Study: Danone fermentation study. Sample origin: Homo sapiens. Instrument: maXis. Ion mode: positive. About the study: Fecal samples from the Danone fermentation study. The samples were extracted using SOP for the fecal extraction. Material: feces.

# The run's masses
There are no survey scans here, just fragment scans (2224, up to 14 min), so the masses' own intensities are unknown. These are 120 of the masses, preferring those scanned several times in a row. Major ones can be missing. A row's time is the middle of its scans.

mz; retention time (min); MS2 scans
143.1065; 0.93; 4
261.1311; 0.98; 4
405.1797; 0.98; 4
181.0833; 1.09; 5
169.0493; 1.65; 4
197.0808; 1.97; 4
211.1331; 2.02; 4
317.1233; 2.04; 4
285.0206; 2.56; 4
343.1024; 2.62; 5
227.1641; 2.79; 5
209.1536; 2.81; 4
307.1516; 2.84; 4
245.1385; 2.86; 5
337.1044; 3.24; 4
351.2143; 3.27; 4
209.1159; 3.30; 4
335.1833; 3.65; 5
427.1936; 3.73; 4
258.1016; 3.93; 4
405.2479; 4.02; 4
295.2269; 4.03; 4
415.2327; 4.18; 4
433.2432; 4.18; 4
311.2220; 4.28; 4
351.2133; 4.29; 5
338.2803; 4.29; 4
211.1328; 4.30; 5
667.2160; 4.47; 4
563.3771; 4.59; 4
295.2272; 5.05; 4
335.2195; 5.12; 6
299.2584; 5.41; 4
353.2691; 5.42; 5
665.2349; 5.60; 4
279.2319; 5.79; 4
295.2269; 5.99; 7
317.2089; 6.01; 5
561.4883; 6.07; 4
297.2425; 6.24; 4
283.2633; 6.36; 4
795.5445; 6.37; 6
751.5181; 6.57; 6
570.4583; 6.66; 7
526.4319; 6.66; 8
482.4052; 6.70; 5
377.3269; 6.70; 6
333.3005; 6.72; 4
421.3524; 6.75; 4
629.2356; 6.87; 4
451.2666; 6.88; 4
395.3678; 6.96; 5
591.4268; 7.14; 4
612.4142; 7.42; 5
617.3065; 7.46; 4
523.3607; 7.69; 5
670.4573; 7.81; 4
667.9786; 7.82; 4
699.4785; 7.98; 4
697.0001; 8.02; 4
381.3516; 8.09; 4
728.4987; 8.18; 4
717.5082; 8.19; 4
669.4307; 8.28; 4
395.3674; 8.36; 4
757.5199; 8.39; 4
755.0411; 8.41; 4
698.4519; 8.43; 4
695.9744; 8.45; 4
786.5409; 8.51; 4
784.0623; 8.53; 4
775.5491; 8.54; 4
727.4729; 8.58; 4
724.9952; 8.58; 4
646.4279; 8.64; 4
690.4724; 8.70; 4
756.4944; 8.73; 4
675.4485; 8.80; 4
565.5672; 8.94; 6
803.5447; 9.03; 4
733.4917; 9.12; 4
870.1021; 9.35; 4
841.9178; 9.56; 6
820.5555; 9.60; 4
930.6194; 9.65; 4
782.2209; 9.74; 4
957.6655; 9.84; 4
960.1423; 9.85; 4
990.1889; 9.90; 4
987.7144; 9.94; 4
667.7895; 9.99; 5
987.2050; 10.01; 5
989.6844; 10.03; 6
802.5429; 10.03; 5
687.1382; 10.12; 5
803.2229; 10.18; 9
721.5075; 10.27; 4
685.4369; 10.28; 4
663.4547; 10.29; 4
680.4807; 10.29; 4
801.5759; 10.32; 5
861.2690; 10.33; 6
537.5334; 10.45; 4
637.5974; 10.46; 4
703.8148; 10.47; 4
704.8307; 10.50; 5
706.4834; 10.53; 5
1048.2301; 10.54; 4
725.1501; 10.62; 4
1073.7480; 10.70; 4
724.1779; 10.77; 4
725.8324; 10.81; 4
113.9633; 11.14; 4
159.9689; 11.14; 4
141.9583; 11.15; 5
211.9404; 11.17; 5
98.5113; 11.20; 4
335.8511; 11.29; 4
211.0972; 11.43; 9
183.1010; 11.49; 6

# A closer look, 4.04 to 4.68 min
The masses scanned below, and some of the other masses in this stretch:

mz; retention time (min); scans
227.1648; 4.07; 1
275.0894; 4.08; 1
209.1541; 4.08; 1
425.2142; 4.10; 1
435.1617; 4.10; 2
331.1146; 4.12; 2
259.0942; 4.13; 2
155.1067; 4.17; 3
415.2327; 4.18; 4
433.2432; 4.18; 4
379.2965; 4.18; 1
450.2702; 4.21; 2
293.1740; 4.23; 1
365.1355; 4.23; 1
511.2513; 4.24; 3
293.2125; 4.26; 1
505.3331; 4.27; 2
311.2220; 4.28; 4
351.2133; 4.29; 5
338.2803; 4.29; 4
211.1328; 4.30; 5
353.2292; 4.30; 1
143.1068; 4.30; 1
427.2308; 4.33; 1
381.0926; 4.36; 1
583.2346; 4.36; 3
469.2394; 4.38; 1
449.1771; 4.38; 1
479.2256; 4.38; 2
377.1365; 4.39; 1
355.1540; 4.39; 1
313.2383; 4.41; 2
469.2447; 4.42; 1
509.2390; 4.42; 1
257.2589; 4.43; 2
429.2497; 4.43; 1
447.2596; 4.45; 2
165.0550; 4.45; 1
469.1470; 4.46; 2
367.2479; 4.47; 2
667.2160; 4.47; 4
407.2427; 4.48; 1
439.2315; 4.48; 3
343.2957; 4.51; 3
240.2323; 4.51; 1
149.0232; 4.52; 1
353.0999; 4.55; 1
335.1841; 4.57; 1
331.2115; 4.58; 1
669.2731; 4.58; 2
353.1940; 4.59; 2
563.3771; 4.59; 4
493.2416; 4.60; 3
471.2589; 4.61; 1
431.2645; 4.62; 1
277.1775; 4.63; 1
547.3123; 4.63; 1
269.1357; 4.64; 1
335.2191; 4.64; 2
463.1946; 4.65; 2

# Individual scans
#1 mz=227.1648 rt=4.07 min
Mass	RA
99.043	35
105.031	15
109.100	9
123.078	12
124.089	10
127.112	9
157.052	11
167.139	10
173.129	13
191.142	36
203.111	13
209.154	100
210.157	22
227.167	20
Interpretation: The ion is C13H23O3+.
Peak assignments: 209.154: C13H21O2+ (H2O lost) | 191.142: C13H19O+ (2 H2O lost) | 127.112: C8H15O+ (C5H8O2 lost) | 109.100: C8H13+ (C5H10O3 lost)
Chance of each structure for C13H22O3 [M+H]+: Boscialin, CC(=O)C=CC1(O)C(C)CC(O)CC1(C)C 10% | CC12CCC(O)C(C)(C)C13CCC(C2)OO3 5% | CC(O)CCC1C2(C)COC1(C)CC(=O)C2 5% | none of these 80%

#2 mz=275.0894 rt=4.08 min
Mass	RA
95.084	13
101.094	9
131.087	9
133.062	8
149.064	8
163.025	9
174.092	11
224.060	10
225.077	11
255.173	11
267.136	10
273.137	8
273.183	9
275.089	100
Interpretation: Tentative composition C13H16NaO5+. This ion alone may not settle the call.

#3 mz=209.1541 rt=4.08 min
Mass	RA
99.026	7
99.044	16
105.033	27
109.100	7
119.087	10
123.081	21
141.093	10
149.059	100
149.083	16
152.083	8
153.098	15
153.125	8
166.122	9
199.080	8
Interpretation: Tentative composition C13H21O2+. Much of the strong signal is not assigned to this ion.

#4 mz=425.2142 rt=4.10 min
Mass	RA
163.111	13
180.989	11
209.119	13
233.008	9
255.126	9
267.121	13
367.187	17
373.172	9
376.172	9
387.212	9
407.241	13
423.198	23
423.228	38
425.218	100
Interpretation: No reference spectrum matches. No confident formula. Fragments with one fitting formula: 163.111 C11H15O+.

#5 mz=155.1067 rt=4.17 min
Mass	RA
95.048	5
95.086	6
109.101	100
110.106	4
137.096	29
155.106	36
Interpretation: Likely formula C9H14O2 ([M+H]+, ion C9H15O2+).
Peak assignments: 155.106: precursor | 137.096: C9H13O+ (H2O lost) | 109.101: C8H13+ (CH2O2 lost) | 95.048: C6H7O+ (C3H8O lost)
Chance of each structure for C9H14O2 [M+H]+: 2-nonen-4-olide, CCCCCC1C=CC(=O)O1 43% | 2-butan-2-yl-2,3-dihydropyran-6-one, CCC(C)C1CC=CC(=O)O1 5% | 2-butyl-3-methyl-2H-furan-5-one, CCCCC1OC(=O)C=C1C 3% | none of these 49%

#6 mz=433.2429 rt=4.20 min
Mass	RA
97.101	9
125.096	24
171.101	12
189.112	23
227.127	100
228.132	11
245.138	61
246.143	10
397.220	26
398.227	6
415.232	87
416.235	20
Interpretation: Tentative composition C21H37O9+.
Peak assignments: 415.232: C21H35O8+ (H2O lost) | 397.220: C21H33O7+ (2 H2O lost) | 245.138: C12H21O5+ (C9H16O4 lost) | 227.127: C12H19O4+ | 189.112: C9H17O4+ | 171.101: C9H15O3+ | 125.096: C8H13O+ | 97.101: C7H13+

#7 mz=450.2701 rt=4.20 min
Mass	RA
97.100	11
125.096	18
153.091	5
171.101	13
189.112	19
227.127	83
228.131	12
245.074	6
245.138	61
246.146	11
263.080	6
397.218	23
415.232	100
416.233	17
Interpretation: Tentative composition C21H40NO9+.
Peak assignments: 415.232: C21H35O8+ (H2O + NH3 lost) | 245.138: C12H21O5+ | 227.127: C12H19O4+ | 189.112: C9H17O4+ | 171.101: C9H15O3+ | 153.091: C9H13O2+ | 125.096: C8H13O+ | 97.100: C7H13+

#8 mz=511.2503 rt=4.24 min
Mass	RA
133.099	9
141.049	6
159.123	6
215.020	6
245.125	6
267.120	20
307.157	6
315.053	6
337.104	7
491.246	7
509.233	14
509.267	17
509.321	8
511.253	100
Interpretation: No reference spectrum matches. No confident formula. Fragments with one fitting formula: 159.123 C6H15N4O+.

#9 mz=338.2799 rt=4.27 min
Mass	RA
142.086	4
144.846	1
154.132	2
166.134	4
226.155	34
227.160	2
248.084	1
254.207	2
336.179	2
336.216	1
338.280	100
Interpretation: Tentative composition C19H36N3O2+. This scan alone may not settle the call.
Peak assignments: 338.280: precursor | 226.155: C11H20N3O2+ (C8H16 lost) | 166.134: C9H16N3+ (C10H20O2 lost) | 142.086: C7H12NO2+ (C12H24N2 lost)

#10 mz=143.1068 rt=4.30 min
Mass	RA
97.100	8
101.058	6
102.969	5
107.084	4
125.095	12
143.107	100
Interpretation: Likely formula C8H14O2 ([M+H]+, ion C8H15O2+).

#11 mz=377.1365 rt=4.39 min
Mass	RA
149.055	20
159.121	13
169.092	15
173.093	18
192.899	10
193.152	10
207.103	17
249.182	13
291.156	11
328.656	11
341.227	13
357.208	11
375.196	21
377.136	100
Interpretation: The ion is C21H22NaO5+. This ion alone may not settle the call.

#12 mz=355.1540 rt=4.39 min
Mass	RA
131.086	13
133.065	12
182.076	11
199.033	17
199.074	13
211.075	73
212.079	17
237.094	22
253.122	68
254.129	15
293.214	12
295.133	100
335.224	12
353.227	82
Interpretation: The ion is C21H23O5+.
Peak assignments: 295.133: C19H19O3+ (C2H4O2 lost) | 254.129: C17H18O2+• | 253.122: C17H17O2+ (C4H6O3 lost) | 211.075: C14H11O2+ (C7H12O3 lost) | 199.074: C13H11O2+ (C8H12O3 lost) | 133.065: C9H9O+

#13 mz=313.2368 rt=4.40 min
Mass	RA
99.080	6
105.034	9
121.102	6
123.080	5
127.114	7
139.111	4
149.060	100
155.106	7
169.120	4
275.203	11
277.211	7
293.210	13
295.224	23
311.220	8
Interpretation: The ion is C18H33O4+.
Peak assignments: 295.224: C18H31O3+ (H2O lost) | 155.106: C9H15O2+ (C9H18O2 lost) | 149.060: C9H9O2+ | 139.111: C9H15O+ (C9H18O3 lost) | 123.080: C8H11O+ (C10H22O3 lost) | 121.102: C9H13+ (C9H20O4 lost) | 105.034: C7H5O+ | 99.080: C6H11O+

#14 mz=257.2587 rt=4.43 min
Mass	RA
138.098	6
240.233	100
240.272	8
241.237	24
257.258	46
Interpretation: Tentative composition C15H33N2O+. This scan alone may not settle the call.

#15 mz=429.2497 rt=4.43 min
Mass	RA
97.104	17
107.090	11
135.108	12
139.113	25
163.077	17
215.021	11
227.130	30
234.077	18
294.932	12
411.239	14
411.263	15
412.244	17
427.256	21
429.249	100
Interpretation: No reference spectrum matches. No confident formula. Mass differences fit H2O to 411.239.

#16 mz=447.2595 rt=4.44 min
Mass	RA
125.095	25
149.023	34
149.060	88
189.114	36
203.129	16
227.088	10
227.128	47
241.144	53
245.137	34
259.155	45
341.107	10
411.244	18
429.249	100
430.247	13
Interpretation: Tentative composition C22H39O9+.
Peak assignments: 429.249: C22H37O8+ (H2O lost) | 245.137: C12H21O5+ | 149.060: C9H9O2+ | 149.023: C8H5O3+ | 125.095: C8H13O+

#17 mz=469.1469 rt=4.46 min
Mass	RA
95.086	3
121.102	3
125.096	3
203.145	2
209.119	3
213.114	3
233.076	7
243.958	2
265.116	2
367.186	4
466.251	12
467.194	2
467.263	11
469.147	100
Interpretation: The ion is C23H26NaO9+. This scan alone may not settle the call.

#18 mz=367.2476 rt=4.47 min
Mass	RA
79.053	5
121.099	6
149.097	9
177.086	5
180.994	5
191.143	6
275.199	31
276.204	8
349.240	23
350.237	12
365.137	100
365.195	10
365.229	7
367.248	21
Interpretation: Tentative composition C21H35O5+. Much of the strong signal is not assigned to this ion.

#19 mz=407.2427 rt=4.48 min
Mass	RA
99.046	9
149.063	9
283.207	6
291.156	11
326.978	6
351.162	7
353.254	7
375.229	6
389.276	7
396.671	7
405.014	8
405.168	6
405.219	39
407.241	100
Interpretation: Tentative composition C21H36NaO6+. This scan alone may not settle the call.

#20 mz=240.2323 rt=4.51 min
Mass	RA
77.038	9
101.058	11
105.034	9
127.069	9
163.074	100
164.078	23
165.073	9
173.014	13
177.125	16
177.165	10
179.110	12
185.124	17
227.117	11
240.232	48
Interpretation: Tentative composition C15H30NO+. Possibly formed in the source. Much of the strong signal is not assigned to this ion.

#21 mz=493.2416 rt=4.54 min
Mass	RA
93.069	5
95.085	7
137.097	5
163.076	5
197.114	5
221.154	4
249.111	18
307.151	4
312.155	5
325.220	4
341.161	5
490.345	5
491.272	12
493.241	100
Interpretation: Tentative composition C24H38NaO9+. This ion alone may not settle the call.

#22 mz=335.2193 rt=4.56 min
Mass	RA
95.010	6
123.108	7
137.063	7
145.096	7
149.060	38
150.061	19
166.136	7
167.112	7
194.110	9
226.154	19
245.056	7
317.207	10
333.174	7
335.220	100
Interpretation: Tentative composition C18H32NaO4+.

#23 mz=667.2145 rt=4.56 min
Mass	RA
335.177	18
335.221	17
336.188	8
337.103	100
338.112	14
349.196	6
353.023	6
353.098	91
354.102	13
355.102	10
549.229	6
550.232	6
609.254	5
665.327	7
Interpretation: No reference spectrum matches. Tentative formulas, best first: C36H36NaO11+ 0.20.

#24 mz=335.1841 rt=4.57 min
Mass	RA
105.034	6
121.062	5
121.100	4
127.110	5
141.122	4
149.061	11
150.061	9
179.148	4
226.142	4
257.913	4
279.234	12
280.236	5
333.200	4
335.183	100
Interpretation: Tentative composition C17H28NaO5+. This ion alone may not settle the call.

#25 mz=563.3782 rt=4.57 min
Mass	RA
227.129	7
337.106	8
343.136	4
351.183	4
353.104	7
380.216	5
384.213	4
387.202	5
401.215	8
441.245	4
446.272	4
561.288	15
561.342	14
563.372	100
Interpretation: The ion is C27H56NaO10+. This ion alone may not settle the call.

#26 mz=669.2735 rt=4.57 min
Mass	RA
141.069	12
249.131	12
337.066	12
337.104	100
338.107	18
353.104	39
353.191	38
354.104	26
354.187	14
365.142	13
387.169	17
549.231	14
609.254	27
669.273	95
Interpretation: Tentative composition C30H46NaO15+. This scan alone may not settle the call.
Peak assignments: 669.273: precursor | 609.254: C30H41O13+ | 353.191: C17H30NaO6+ | 353.104: C11H22NaO11+ | 141.069: C11H9+

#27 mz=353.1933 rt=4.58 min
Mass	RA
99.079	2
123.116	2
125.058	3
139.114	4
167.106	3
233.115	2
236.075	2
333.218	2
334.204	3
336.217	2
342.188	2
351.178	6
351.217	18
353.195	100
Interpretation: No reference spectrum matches. No confident formula. Fragments with one fitting formula: 123.116 C9H15+.

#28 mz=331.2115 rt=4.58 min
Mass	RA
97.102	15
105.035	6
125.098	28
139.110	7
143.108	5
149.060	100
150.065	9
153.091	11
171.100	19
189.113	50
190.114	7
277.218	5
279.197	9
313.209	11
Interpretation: Tentative composition C17H31O6+. This scan alone may not settle the call.
Peak assignments: 171.100: C9H15O3+ (C8H16O3 lost) | 153.091: C9H13O2+ (C8H18O4 lost) | 149.060: C9H9O2+ | 139.110: C9H15O+ (C8H16O5 lost)

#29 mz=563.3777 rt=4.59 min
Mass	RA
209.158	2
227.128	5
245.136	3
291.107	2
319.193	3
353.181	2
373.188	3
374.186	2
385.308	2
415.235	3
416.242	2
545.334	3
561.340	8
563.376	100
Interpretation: Tentative composition C27H56NaO10+. This ion alone may not settle the call.

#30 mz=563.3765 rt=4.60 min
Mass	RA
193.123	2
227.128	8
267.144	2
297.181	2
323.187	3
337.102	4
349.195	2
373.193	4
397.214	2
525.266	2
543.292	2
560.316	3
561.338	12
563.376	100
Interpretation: Tentative composition C27H56NaO10+. This ion alone may not settle the call.

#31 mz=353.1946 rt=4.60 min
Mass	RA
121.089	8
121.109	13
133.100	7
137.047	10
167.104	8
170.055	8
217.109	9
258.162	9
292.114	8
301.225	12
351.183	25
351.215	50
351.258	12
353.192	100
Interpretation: Tentative composition C17H30NaO6+. This ion alone may not settle the call.

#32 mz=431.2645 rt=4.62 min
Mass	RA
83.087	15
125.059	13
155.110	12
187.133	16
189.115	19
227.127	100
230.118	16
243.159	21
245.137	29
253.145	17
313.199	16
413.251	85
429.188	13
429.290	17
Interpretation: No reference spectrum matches. No confident formula. Mass differences fit H2O to 413.251.

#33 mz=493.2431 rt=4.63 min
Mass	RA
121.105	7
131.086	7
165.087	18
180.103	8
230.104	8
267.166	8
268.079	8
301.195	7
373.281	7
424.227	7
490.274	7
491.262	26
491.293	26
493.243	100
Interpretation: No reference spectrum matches. No confident formula. Fragments with one fitting formula: 131.086 C10H11+.

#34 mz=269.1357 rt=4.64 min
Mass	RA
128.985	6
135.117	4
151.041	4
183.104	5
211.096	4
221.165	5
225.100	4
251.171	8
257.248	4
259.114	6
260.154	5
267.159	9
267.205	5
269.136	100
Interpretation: The ion is C12H22NaO5+. This ion alone may not settle the call.

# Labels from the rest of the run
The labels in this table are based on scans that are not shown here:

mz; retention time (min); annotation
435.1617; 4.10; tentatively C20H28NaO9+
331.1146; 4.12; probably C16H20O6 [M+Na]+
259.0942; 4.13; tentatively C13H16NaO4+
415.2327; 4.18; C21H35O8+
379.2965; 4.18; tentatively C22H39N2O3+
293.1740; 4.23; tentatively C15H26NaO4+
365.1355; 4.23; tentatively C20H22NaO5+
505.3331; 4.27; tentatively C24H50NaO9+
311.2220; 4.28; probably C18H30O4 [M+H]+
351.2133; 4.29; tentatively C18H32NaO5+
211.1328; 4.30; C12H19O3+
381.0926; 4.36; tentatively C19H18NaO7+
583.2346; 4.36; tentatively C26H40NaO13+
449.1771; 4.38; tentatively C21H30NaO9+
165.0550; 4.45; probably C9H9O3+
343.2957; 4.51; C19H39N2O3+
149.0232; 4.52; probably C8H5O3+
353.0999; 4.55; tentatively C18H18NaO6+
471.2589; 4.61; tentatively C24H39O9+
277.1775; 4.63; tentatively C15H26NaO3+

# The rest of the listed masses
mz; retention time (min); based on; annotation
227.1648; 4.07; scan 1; C13H23O3+
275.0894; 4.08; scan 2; tentatively C13H16NaO5+
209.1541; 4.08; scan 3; tentatively C13H21O2+ (the spectrum may be mixed)
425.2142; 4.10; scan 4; not assigned
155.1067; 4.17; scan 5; probably C9H14O2 [M+H]+
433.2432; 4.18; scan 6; tentatively C21H37O9+
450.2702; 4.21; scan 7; tentatively C21H40NO9+
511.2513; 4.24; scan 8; not assigned
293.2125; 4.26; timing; probably [M+H-H2O]+ of the molecule that gives 311.2220 (C18H30O4)
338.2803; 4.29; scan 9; tentatively C19H36N3O2+
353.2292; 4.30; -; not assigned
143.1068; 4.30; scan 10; probably C8H14O2 [M+H]+
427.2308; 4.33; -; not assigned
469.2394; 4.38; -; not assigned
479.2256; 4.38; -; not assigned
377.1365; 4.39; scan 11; probably C21H22NaO5+
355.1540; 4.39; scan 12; C21H23O5+
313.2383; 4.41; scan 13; C18H33O4+
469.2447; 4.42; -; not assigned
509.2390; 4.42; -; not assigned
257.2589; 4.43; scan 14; tentatively C15H33N2O+
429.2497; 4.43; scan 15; not assigned
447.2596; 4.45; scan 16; tentatively C22H39O9+
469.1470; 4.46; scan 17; probably C23H26NaO9+
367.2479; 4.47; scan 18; tentatively C21H35O5+ (the spectrum may be mixed)
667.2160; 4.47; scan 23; not assigned
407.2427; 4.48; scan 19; tentatively C21H36NaO6+
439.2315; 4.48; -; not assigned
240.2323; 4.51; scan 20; tentatively C15H30NO+ (the spectrum may be mixed)
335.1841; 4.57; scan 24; tentatively C17H28NaO5+
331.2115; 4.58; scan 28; tentatively C17H31O6+
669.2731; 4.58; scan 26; tentatively C30H46NaO15+
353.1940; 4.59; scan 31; tentatively C17H30NaO6+
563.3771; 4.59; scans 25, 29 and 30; probably C27H56NaO10+
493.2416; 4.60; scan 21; tentatively C24H38NaO9+
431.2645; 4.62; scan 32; not assigned
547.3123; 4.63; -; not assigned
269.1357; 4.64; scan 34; probably C12H22NaO5+
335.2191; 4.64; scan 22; tentatively C18H32NaO4+
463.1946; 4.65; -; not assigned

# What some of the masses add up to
- At 4.28 min, 2 masses probably come from one molecule, C18H30O4: 311.2220 [M+H]+ and 293.2125 [M+H-H2O]+.